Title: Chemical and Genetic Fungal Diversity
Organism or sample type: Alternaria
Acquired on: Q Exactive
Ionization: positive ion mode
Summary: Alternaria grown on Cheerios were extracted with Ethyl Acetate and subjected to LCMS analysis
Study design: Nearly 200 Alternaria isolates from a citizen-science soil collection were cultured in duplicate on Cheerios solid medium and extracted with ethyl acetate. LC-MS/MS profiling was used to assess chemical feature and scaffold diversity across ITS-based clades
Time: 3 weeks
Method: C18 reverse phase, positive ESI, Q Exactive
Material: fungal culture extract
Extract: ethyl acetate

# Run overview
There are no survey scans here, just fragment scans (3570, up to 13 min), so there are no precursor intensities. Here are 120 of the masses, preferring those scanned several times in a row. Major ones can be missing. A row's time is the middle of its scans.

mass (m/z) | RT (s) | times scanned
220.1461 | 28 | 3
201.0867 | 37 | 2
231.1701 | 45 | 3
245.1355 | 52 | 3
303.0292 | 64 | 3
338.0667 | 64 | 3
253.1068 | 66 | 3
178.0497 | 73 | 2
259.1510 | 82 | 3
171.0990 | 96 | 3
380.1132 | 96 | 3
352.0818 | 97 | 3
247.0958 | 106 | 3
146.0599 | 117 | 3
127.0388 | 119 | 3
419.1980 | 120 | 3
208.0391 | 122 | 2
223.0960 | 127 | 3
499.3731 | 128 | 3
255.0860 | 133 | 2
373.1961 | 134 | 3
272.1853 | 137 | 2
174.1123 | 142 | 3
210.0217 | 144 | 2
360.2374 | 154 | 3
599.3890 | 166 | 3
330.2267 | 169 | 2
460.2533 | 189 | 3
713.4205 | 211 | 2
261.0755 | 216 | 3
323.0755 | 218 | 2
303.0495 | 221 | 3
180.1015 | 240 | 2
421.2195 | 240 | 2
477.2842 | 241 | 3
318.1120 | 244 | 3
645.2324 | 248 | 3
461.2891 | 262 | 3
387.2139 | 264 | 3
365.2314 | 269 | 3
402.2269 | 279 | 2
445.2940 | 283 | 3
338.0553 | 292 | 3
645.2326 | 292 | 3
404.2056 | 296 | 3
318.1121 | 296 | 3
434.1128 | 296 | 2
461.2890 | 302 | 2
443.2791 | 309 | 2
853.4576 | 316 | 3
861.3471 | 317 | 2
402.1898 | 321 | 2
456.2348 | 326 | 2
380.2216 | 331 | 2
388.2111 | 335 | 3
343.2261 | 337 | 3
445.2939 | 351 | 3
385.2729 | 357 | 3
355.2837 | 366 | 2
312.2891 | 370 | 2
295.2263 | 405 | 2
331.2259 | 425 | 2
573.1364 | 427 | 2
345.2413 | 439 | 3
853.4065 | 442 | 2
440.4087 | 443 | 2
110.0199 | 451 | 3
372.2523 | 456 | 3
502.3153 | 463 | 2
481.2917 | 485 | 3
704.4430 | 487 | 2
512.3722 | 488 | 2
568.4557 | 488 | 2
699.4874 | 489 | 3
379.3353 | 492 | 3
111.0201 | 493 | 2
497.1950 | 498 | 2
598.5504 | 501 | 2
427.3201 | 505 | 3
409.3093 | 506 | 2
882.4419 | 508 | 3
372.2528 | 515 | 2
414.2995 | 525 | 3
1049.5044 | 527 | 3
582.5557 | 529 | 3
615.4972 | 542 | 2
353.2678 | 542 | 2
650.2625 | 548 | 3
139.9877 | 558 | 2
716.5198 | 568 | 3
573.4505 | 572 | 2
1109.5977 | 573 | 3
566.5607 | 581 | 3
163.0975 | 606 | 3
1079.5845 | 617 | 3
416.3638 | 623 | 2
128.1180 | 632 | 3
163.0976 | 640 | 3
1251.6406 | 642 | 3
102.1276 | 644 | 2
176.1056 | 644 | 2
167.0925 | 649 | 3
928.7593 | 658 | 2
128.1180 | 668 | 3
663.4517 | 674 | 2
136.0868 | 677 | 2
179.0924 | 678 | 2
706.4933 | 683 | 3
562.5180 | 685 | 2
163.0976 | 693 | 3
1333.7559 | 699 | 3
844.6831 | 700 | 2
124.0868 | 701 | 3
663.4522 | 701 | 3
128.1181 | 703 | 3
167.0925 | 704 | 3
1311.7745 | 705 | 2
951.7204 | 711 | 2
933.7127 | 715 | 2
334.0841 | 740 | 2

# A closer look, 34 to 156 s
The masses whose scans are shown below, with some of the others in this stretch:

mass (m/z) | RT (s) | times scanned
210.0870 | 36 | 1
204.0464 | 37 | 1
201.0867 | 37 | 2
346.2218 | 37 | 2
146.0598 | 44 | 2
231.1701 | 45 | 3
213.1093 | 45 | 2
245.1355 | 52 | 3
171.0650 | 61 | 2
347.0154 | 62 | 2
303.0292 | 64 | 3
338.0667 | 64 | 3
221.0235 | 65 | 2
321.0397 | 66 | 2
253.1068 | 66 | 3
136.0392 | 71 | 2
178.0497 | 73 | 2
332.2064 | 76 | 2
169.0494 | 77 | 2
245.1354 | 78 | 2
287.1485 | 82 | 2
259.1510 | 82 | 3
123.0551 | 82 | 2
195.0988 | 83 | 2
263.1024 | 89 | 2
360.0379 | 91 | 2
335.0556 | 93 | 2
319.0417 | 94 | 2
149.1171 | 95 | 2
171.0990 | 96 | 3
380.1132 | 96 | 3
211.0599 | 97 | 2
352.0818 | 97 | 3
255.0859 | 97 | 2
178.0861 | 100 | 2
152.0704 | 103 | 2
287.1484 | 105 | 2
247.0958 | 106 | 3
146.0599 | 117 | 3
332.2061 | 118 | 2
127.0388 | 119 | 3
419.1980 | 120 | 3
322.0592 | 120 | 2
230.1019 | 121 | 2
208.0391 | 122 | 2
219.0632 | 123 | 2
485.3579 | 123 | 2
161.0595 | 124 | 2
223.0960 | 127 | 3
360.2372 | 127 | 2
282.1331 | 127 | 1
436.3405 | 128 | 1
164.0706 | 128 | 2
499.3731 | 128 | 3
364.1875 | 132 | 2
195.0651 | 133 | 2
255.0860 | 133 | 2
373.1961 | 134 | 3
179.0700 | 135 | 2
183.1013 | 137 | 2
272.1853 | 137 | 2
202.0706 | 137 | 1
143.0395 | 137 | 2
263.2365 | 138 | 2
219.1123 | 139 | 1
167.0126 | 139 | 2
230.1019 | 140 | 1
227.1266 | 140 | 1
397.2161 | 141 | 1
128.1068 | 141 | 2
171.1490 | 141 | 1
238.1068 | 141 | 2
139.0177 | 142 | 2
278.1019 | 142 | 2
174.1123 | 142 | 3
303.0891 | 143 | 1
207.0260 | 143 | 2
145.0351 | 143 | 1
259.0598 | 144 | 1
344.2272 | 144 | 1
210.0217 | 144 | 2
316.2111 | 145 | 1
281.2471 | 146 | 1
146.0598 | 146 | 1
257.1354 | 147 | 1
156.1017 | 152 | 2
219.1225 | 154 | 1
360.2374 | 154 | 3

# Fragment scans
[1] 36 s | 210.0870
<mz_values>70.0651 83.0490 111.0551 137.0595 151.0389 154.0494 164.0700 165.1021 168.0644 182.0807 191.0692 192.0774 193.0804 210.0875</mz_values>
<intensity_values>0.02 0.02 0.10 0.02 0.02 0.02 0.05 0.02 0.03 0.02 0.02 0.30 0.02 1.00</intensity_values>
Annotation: The ion is C9H12N3O3+.

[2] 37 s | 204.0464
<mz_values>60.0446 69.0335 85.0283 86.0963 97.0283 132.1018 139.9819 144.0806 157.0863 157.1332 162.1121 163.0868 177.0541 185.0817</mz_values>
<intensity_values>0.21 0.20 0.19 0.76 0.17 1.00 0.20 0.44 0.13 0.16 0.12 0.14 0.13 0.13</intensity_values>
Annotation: Low-mass fragments fit 144.0806 C10H10N+, 60.0446 C2H6NO+. Formula: undetermined. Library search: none.

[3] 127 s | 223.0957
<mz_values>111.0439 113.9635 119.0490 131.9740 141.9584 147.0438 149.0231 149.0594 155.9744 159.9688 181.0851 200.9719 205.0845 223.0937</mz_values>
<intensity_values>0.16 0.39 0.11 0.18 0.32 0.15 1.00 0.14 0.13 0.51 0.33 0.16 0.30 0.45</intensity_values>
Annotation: Neutral losses: H2O to 205.0845, C2H2O to 181.0851. Likely formula C12H14O4 ([M+H]+, ion C12H15O4+).

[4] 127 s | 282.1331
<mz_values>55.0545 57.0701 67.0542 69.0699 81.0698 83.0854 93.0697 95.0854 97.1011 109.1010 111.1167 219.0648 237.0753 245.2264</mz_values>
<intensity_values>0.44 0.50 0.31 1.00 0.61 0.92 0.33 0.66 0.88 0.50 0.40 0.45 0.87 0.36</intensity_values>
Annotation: Neutral losses: C2H7N to 237.0753. Likely formula C14H16O5 ([M+NH4]+, ion C14H20NO5+).
Possible structures for C14H16O5 [M+NH4]+ (probability): ethyl 4,6-dimethoxy-3-methyl-1-benzofuran-2-carboxylate, CCOC(=O)c1oc2cc(OC)cc(OC)c2c1C, p=12% | CCOC(=O)c1c(C)oc2cc(OCC)c(O)cc12, p=8% | ethyl 5,6-dimethoxy-2-methyl-1-benzofuran-3-carboxylate, CCOC(=O)c1c(C)oc2cc(OC)c(OC)cc12, p=8% | not listed, p=72%

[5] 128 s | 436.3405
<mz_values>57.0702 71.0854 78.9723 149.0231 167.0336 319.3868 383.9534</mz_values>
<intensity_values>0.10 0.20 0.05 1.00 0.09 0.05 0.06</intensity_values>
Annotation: Assigned product ions: 167.0336 C8H7O4+, 149.0231 C8H5O3+, 71.0854 C5H11+, 57.0702 C4H9+. Likely formula C26H42O4 ([M+NH4]+, ion C26H46NO4+). Likely class: Benzene and substituted derivatives.
Possible structures for C26H42O4 [M+NH4]+ (probability): Dinonyl phthalate, CCCCCCCCCOC(=O)c1ccccc1C(=O)OCCCCCCCCC, p=11% | Octyl decyl phthalate, CCCCCCCCCCOC(=O)c1ccccc1C(=O)OCCCCCCCC, p=5% | 1-O-heptyl 2-O-undecyl benzene-1,2-dicarboxylate, CCCCCCCCCCCOC(=O)c1ccccc1C(=O)OCCCCCCC, p=4% | bis(2-ethylheptyl) benzene-1,2-dicarboxylate, CCCCCC(CC)COC(=O)c1ccccc1C(=O)OCC(CC)CCCCC, p=3% | not listed, p=77%

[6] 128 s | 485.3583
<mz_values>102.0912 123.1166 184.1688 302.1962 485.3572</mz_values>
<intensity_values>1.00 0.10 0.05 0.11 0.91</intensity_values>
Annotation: [M+H]+ of C26H48N2O6, probably CC1(C)CC(OC(=O)CCC(=O)OC2CC(C)(C)N(CCO)C(C)(C)C2)CC(C)(C)N1CCO. Likely class: Piperidines.
Possible structures for C26H48N2O6 [M+H]+ (probability): CC1(C)CC(OC(=O)CCC(=O)OC2CC(C)(C)N(CCO)C(C)(C)C2)CC(C)(C)N1CCO, p=71% | CCON1C(C)(C)CC(OC(=O)CCC(=O)OC2CC(C)(C)N(OCC)C(C)(C)C2)CC1(C)C, p=4% | not listed, p=25%

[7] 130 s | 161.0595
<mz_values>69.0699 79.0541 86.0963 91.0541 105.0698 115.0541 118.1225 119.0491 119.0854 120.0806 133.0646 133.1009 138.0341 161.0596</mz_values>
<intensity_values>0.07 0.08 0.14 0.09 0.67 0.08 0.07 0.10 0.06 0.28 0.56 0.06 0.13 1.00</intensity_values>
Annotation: Neutral losses: CO to 133.0646, C2H2O to 119.0491, CH2O2 to 115.0541. Low-mass fragments fit 115.0541 C9H7+, 105.0698 C8H9+, 91.0541 C7H7+, 86.0963 C5H12N+, 79.0541 C6H7+. Possible markers: 86.0963 (leucine or isoleucine immonium). Formula: undetermined. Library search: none.

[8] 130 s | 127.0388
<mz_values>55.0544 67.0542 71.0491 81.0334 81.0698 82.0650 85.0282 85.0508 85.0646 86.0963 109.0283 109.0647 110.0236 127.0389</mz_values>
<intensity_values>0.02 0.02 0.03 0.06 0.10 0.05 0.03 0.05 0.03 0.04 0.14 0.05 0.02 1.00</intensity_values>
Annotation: Neutral losses: H2O to 109.0283, C2H2O to 85.0282, CH2O2 to 81.0334. Low-mass fragments fit 109.0283 C6H5O2+, 85.0282 C4H5O2+, 81.0334 C5H5O+, 71.0491 C4H7O+, 67.0542 C5H7+. Formula: undetermined. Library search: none.

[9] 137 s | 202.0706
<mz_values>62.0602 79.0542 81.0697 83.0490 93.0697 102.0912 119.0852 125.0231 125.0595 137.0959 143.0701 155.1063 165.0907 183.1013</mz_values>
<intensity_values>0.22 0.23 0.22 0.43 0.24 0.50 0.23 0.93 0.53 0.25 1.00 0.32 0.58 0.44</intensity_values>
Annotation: Tentative composition C8H12NO5+.

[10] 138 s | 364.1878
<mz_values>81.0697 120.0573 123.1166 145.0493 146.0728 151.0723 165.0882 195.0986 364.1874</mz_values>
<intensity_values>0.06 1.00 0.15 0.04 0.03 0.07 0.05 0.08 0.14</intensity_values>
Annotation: Likely formula C17H30ClNO5 ([M+H]+, ion C17H31ClNO5+).
Possible structures for C17H30ClNO5 [M+H]+ (probability): CC1(C)CC(OC(=O)CCC(=O)OCCO)CC(C)(C)N1CCCl (in silico), p=18% | not listed, p=82%

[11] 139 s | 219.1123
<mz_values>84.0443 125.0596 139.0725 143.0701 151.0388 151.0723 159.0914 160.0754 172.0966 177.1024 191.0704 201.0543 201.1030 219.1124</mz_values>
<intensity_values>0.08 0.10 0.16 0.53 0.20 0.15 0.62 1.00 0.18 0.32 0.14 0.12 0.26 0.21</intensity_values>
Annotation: Neutral losses: H2O to 201.1030, C2H2O to 177.1024, C2H4O2 to 159.0914. Assigned ions: 177.1024 C10H13N2O+, 160.0754 C10H10NO+, 159.0914 C10H11N2+, 125.0596 C7H9O2+, 84.0443 C4H6NO+. Likely formula C12H14N2O2 ([M+H]+, ion C12H15N2O2+).
Possible structures for C12H14N2O2 [M+H]+ (probability): N-Acetylserotonin, CC(=O)NCCc1c[nH]c2ccc(O)cc12, p=8% | N-[2-(2-oxo-1,3-dihydroindol-3-yl)ethyl]acetamide, CC(=O)NCCC1C(=O)Nc2ccccc21, p=8% | 1-acetyl-1,2,3,3a,8,8ahexahydropyrrolo[2,3-b]indol-3a-ol, CC(=O)N1CCC2(O)c3ccccc3NC12, p=4% | not listed, p=80%

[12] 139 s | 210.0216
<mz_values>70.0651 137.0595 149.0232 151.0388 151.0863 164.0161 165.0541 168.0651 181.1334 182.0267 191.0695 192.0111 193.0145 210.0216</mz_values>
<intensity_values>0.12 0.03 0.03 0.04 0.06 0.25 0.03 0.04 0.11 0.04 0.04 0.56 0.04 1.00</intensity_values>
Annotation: Neutral losses: H2O to 192.0111, CH2O2 to 164.0161. Assigned ions: 192.0111 C9H6NO2S+, 182.0267 C8H8NO2S+, 164.0161 C8H6NOS+, 151.0388 C8H7O3+, 149.0232 C8H5O3+. Likely formula C9H7NO3S ([M+H]+, ion C9H8NO3S+).

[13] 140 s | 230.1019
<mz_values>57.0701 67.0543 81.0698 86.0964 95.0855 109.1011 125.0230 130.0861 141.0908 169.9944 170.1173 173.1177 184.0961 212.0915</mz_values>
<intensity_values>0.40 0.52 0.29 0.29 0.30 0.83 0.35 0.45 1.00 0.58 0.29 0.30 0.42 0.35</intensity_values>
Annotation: Neutral losses: H2O to 212.0915, CH2O2 to 184.0961. Assigned ions: 184.0961 C9H14NO3+, 141.0908 C8H13O2+, 130.0861 C6H12NO2+, 109.1011 C8H13+, 67.0543 C5H7+, 57.0701 C4H9+. Tentative composition C10H16NO5+.

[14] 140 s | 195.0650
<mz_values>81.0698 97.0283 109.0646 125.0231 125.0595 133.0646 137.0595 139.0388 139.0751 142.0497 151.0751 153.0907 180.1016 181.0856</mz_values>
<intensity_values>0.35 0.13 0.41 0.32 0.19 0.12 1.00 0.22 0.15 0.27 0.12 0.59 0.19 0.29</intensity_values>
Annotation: Neutral losses: CO2 to 151.0751, C3H2O3 to 109.0646. Likely formula C10H10O4 ([M+H]+, ion C10H11O4+).

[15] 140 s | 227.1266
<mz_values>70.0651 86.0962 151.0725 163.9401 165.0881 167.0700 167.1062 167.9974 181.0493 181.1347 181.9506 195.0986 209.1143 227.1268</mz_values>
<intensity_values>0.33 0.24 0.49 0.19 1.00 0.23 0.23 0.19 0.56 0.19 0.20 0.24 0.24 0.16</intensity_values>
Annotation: Neutral losses: C2H4O2 to 167.1062. Low-mass fragments fit 167.0700 C9H11O3+, 86.0962 C5H12N+, 70.0651 C4H8N+. Possible markers: 86.0962 (leucine or isoleucine immonium), 70.0651 (proline immonium). Formula: undetermined. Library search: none.

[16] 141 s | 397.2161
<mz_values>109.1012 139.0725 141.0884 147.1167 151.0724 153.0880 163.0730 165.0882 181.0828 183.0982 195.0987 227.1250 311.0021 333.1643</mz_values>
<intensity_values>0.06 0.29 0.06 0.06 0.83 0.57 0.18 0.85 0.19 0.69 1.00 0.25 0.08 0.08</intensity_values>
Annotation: Low-mass fragments fit 147.1167 C11H15+, 109.1012 C8H13+. Formula: undetermined. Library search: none.

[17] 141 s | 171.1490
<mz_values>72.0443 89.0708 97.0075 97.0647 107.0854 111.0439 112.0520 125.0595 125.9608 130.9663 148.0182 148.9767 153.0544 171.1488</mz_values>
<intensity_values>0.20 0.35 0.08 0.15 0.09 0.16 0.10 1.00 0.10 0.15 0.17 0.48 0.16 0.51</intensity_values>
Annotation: The ion is C9H19N2O+. A better scan would help confirm this. Much of the strong signal is not assigned to this ion.

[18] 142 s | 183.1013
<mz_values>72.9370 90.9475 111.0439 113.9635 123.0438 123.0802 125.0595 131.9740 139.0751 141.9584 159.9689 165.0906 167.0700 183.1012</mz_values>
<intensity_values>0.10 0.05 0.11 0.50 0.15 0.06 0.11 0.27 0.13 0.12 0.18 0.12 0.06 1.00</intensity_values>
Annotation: Neutral losses: H2O to 165.0906, C2H4O2 to 123.0802. Likely formula C10H14O3 ([M+H]+, ion C10H15O3+).

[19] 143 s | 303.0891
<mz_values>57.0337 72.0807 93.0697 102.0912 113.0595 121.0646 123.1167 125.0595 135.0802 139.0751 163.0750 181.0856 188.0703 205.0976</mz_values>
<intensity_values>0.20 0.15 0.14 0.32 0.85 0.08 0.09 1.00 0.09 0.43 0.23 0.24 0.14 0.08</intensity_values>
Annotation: Low-mass fragments fit 139.0751 C8H11O2+, 125.0595 C7H9O2+, 113.0595 C6H9O2+, 102.0912 C5H12NO+, 57.0337 C3H5O+. Ranked ion formulas (unconfirmed): C16H16ClN2O2+ 0.35. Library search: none.

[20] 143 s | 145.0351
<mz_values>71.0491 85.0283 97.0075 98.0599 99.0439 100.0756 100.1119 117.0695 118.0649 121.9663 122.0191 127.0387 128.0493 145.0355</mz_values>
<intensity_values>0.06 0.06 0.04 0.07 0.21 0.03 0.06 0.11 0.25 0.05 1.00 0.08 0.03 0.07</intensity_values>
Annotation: Low-mass fragments fit 99.0439 C5H7O2+, 85.0283 C4H5O2+, 71.0491 C4H7O+. Formula: undetermined. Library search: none.

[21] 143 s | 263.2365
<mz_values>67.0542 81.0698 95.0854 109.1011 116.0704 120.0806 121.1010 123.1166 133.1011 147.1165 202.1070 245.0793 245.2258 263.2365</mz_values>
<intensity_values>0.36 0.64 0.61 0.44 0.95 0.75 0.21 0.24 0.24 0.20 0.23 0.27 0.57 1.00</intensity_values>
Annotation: Neutral losses: H2O to 245.2258. Low-mass fragments fit 123.1166 C9H15+, 109.1011 C8H13+, 95.0854 C7H11+, 81.0698 C6H9+, 67.0542 C5H7+. Formula: undetermined. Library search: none.

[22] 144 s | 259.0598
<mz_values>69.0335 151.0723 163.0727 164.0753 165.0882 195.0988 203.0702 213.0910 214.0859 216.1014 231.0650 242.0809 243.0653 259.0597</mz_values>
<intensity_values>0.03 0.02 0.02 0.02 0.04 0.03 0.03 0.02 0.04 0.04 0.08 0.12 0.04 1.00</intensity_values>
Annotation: Neutral losses: CO to 231.0650. The ion is C14H11O5+. A better scan would help confirm this.

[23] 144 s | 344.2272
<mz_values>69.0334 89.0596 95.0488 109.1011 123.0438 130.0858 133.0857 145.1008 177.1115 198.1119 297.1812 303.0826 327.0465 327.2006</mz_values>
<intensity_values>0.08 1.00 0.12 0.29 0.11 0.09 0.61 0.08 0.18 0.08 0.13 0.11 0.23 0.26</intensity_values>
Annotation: Neutral losses: NH3 to 327.2006. [M+NH4]+ of C14H30O8; best candidate, uncertain: heptaethylene glycol, OCCOCCOCCOCCOCCOCCOCCO.
Possible structures for C14H30O8 [M+NH4]+ (probability): heptaethylene glycol, OCCOCCOCCOCCOCCOCCOCCO, p=63% | not listed, p=37%

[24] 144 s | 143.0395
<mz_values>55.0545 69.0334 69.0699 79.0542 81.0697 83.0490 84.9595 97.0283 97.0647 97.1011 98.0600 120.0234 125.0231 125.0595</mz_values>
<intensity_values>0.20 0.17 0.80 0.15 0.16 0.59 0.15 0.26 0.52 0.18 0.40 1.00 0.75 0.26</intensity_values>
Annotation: Low-mass fragments fit 98.0600 C5H8NO+, 97.0647 C6H9O+, 83.0490 C5H7O+, 69.0699 C5H9+, 69.0334 C4H5O+. Formula: undetermined. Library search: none.

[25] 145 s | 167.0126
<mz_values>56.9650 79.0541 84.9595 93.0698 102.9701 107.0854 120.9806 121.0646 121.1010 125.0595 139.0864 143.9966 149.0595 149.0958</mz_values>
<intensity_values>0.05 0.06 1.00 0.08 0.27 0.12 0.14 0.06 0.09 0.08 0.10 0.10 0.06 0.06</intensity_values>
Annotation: Likely calcium adduct ion: CaC5H7N2O2+. A better scan would help confirm this.

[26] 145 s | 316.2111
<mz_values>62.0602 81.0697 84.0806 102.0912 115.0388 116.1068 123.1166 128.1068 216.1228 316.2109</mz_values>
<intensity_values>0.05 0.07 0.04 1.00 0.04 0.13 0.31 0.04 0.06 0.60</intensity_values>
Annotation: Peaks explained: 123.1166 C9H15+, 116.1068 C6H14NO+, 102.0912 C5H12NO+. Tentatively COC(=O)CCC(=O)OCCN1C(C)(C)CC(O)CC1(C)C or a related isomer (C16H29NO5, [M+H]+). Likely class: Fatty Acyls.
Possible structures for C16H29NO5 [M+H]+ (probability): COC(=O)CCC(=O)OCCN1C(C)(C)CC(O)CC1(C)C, p=21% | C=C(CC(=O)OC)OOCCN1C(C)(C)CC(O)CC1(C)C, p=6% | COC(=O)CCC(=O)OCCN1C(C)(C)CCC(O)C1(C)C, p=5% | COC(=O)CCC(=O)OC1CC(C)(C)N(CCO)C(C)(C)C1 (in silico), p=3% | not listed, p=65%

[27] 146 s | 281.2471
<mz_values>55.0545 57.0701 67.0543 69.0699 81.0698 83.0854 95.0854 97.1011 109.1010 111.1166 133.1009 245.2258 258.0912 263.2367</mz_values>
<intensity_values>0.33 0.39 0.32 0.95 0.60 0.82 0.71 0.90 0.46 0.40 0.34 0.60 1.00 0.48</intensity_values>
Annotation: Neutral losses: H2O to 263.2367, 2 H2O to 245.2258. The ion is C18H33O2+. Likely class: Fatty Acyls.

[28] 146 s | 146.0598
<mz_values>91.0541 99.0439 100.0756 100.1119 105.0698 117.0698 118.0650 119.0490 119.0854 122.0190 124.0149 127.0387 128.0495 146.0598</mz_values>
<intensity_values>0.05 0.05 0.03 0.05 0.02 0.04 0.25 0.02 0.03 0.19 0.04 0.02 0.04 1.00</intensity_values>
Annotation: Neutral losses: H2O to 128.0495, CO to 118.0650. Assigned product ions: 128.0495 C9H6N+, 118.0650 C8H8N+, 91.0541 C7H7+. Tentative composition C9H8NO+.

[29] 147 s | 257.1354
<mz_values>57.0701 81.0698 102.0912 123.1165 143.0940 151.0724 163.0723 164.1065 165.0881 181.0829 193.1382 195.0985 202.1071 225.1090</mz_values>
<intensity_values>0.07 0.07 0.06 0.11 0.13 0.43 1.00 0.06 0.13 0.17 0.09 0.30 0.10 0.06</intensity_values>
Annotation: Low-mass fragments fit 164.1065 C10H14NO+, 102.0912 C5H12NO+, 81.0698 C6H9+, 57.0701 C4H9+. Ranked ion formulas (unconfirmed): C11H22NaO5+ 0.08. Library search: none.

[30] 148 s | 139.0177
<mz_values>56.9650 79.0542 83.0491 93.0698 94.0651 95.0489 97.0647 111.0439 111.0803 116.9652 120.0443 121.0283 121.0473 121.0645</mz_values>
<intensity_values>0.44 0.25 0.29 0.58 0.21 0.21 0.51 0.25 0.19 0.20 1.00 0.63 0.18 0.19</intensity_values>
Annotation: Formula: undetermined. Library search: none.

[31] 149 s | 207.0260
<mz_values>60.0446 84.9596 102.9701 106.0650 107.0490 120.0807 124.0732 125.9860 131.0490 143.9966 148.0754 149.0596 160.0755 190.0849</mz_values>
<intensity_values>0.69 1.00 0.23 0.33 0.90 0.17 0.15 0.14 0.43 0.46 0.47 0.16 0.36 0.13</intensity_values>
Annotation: Low-mass fragments fit 107.0490 C7H7O+, 60.0446 C2H6NO+. Formula: undetermined. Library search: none.

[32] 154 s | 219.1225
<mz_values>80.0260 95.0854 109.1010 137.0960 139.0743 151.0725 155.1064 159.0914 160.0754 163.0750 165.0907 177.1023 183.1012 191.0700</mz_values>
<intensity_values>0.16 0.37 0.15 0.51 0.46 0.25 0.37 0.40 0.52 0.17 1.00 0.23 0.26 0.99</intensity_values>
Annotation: Likely formula C10H18O5 ([M+H]+, ion C10H19O5+).

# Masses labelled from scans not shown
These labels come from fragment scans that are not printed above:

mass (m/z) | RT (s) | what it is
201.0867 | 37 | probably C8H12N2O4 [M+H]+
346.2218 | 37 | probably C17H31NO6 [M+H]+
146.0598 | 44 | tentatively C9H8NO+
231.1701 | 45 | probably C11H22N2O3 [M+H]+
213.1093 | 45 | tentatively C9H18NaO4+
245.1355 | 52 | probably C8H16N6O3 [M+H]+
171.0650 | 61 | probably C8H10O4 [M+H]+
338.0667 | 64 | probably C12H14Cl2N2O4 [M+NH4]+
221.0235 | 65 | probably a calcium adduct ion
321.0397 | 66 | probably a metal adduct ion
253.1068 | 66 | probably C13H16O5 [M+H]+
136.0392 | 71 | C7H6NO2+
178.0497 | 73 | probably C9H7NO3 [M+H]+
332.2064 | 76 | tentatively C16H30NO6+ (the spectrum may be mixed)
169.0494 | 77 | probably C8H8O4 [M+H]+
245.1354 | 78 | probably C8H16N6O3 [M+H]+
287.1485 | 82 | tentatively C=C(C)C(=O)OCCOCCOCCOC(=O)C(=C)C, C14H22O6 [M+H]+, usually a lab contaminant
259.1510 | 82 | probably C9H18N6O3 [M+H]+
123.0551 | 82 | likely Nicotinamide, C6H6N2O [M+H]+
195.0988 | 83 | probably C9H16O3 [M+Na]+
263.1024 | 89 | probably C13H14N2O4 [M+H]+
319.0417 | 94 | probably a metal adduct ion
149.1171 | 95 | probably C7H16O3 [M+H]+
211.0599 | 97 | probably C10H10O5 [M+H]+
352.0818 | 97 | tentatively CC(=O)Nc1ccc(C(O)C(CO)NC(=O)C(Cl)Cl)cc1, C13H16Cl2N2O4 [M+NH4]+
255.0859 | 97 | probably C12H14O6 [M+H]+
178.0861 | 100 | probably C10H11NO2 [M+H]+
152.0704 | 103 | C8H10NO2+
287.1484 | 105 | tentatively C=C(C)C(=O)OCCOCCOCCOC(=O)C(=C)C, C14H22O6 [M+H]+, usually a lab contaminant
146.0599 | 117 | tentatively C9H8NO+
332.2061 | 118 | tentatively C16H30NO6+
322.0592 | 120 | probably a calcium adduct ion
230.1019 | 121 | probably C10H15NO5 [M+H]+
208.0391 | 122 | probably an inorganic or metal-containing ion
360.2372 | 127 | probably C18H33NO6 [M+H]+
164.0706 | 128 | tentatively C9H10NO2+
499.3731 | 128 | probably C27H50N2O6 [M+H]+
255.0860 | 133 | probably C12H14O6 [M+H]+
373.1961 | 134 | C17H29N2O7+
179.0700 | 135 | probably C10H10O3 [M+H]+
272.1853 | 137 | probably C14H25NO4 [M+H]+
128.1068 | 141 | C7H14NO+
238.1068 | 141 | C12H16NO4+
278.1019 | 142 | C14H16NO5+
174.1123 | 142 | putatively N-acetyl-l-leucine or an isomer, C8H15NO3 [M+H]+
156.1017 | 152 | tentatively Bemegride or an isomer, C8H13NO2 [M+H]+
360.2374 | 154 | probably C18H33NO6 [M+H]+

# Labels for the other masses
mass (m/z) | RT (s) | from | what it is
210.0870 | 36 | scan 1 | C9H12N3O3+
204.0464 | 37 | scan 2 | not assigned
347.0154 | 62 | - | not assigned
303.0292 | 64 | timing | probably [M+H-H2O]+ of the molecule that gives 338.0667 (C12H14Cl2N2O4)
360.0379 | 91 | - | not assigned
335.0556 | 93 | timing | probably [M+H]+ of the molecule that gives 352.0818 (tentatively CC(=O)Nc1ccc(C(O)C(CO)NC(=O)C(Cl)Cl)cc1)
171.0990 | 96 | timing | probably [M+Na]+ of the molecule that gives 149.1171 (C7H16O3)
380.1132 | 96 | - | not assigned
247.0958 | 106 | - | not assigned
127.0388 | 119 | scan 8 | not assigned
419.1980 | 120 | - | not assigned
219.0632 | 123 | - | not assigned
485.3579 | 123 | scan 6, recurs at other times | likely CC1(C)CC(OC(=O)CCC(=O)OC2CC(C)(C)N(CCO)C(C)(C)C2)CC(C)(C)N1CCO, C26H48N2O6 [M+H]+, usually a lab contaminant (perhaps background, or a peak's tail)
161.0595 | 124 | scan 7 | not assigned
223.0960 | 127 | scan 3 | probably C12H14O4 [M+H]+
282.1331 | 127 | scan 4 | probably C14H16O5 [M+NH4]+
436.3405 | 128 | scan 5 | probably C26H42O4 [M+NH4]+
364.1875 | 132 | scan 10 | probably C17H30ClNO5 [M+H]+
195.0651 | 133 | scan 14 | probably C10H10O4 [M+H]+
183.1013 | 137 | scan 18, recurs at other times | probably C10H14O3 [M+H]+ (perhaps background, or a peak's tail)
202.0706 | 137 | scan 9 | tentatively C8H12NO5+
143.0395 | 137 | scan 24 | not assigned
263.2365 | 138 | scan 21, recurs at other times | not assigned (perhaps background, or a peak's tail)
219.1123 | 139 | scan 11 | probably C12H14N2O2 [M+H]+
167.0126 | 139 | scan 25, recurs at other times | probably a calcium adduct ion (perhaps background, or a peak's tail)
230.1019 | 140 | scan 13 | tentatively C10H16NO5+
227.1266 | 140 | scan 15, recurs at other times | not assigned (perhaps background, or a peak's tail)
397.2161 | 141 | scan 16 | not assigned
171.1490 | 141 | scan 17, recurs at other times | probably C9H19N2O+ (the spectrum may be mixed) (perhaps background, or a peak's tail)
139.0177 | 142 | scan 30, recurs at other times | not assigned (perhaps background, or a peak's tail)
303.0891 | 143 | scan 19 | not assigned
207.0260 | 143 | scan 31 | not assigned
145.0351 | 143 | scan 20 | not assigned
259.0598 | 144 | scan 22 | probably C14H11O5+
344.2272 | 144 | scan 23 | tentatively heptaethylene glycol, C14H30O8 [M+NH4]+, usually a lab contaminant
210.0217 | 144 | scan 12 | probably C9H7NO3S [M+H]+
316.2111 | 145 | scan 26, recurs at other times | tentatively COC(=O)CCC(=O)OCCN1C(C)(C)CC(O)CC1(C)C or an isomer, C16H29NO5 [M+H]+, usually a lab contaminant (perhaps background, or a peak's tail)
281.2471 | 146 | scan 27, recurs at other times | C18H33O2+ (perhaps background, or a peak's tail)
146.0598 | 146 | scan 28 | tentatively C9H8NO+
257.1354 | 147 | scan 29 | not assigned
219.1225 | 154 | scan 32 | probably C10H18O5 [M+H]+

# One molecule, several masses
- At 64 s, 2 masses probably come from one molecule, C12H14Cl2N2O4: 338.0667 [M+NH4]+ and 303.0292 [M+H-H2O]+.
- At 95 s, 2 masses probably come from one molecule, C7H16O3: 149.1171 [M+H]+ and 171.0990 [M+Na]+.
- At 97 s, 2 masses probably come from one molecule, tentatively CC(=O)Nc1ccc(C(O)C(CO)NC(=O)C(Cl)Cl)cc1 (C13H16Cl2N2O4): 352.0818 [M+NH4]+ and 335.0556 [M+H]+.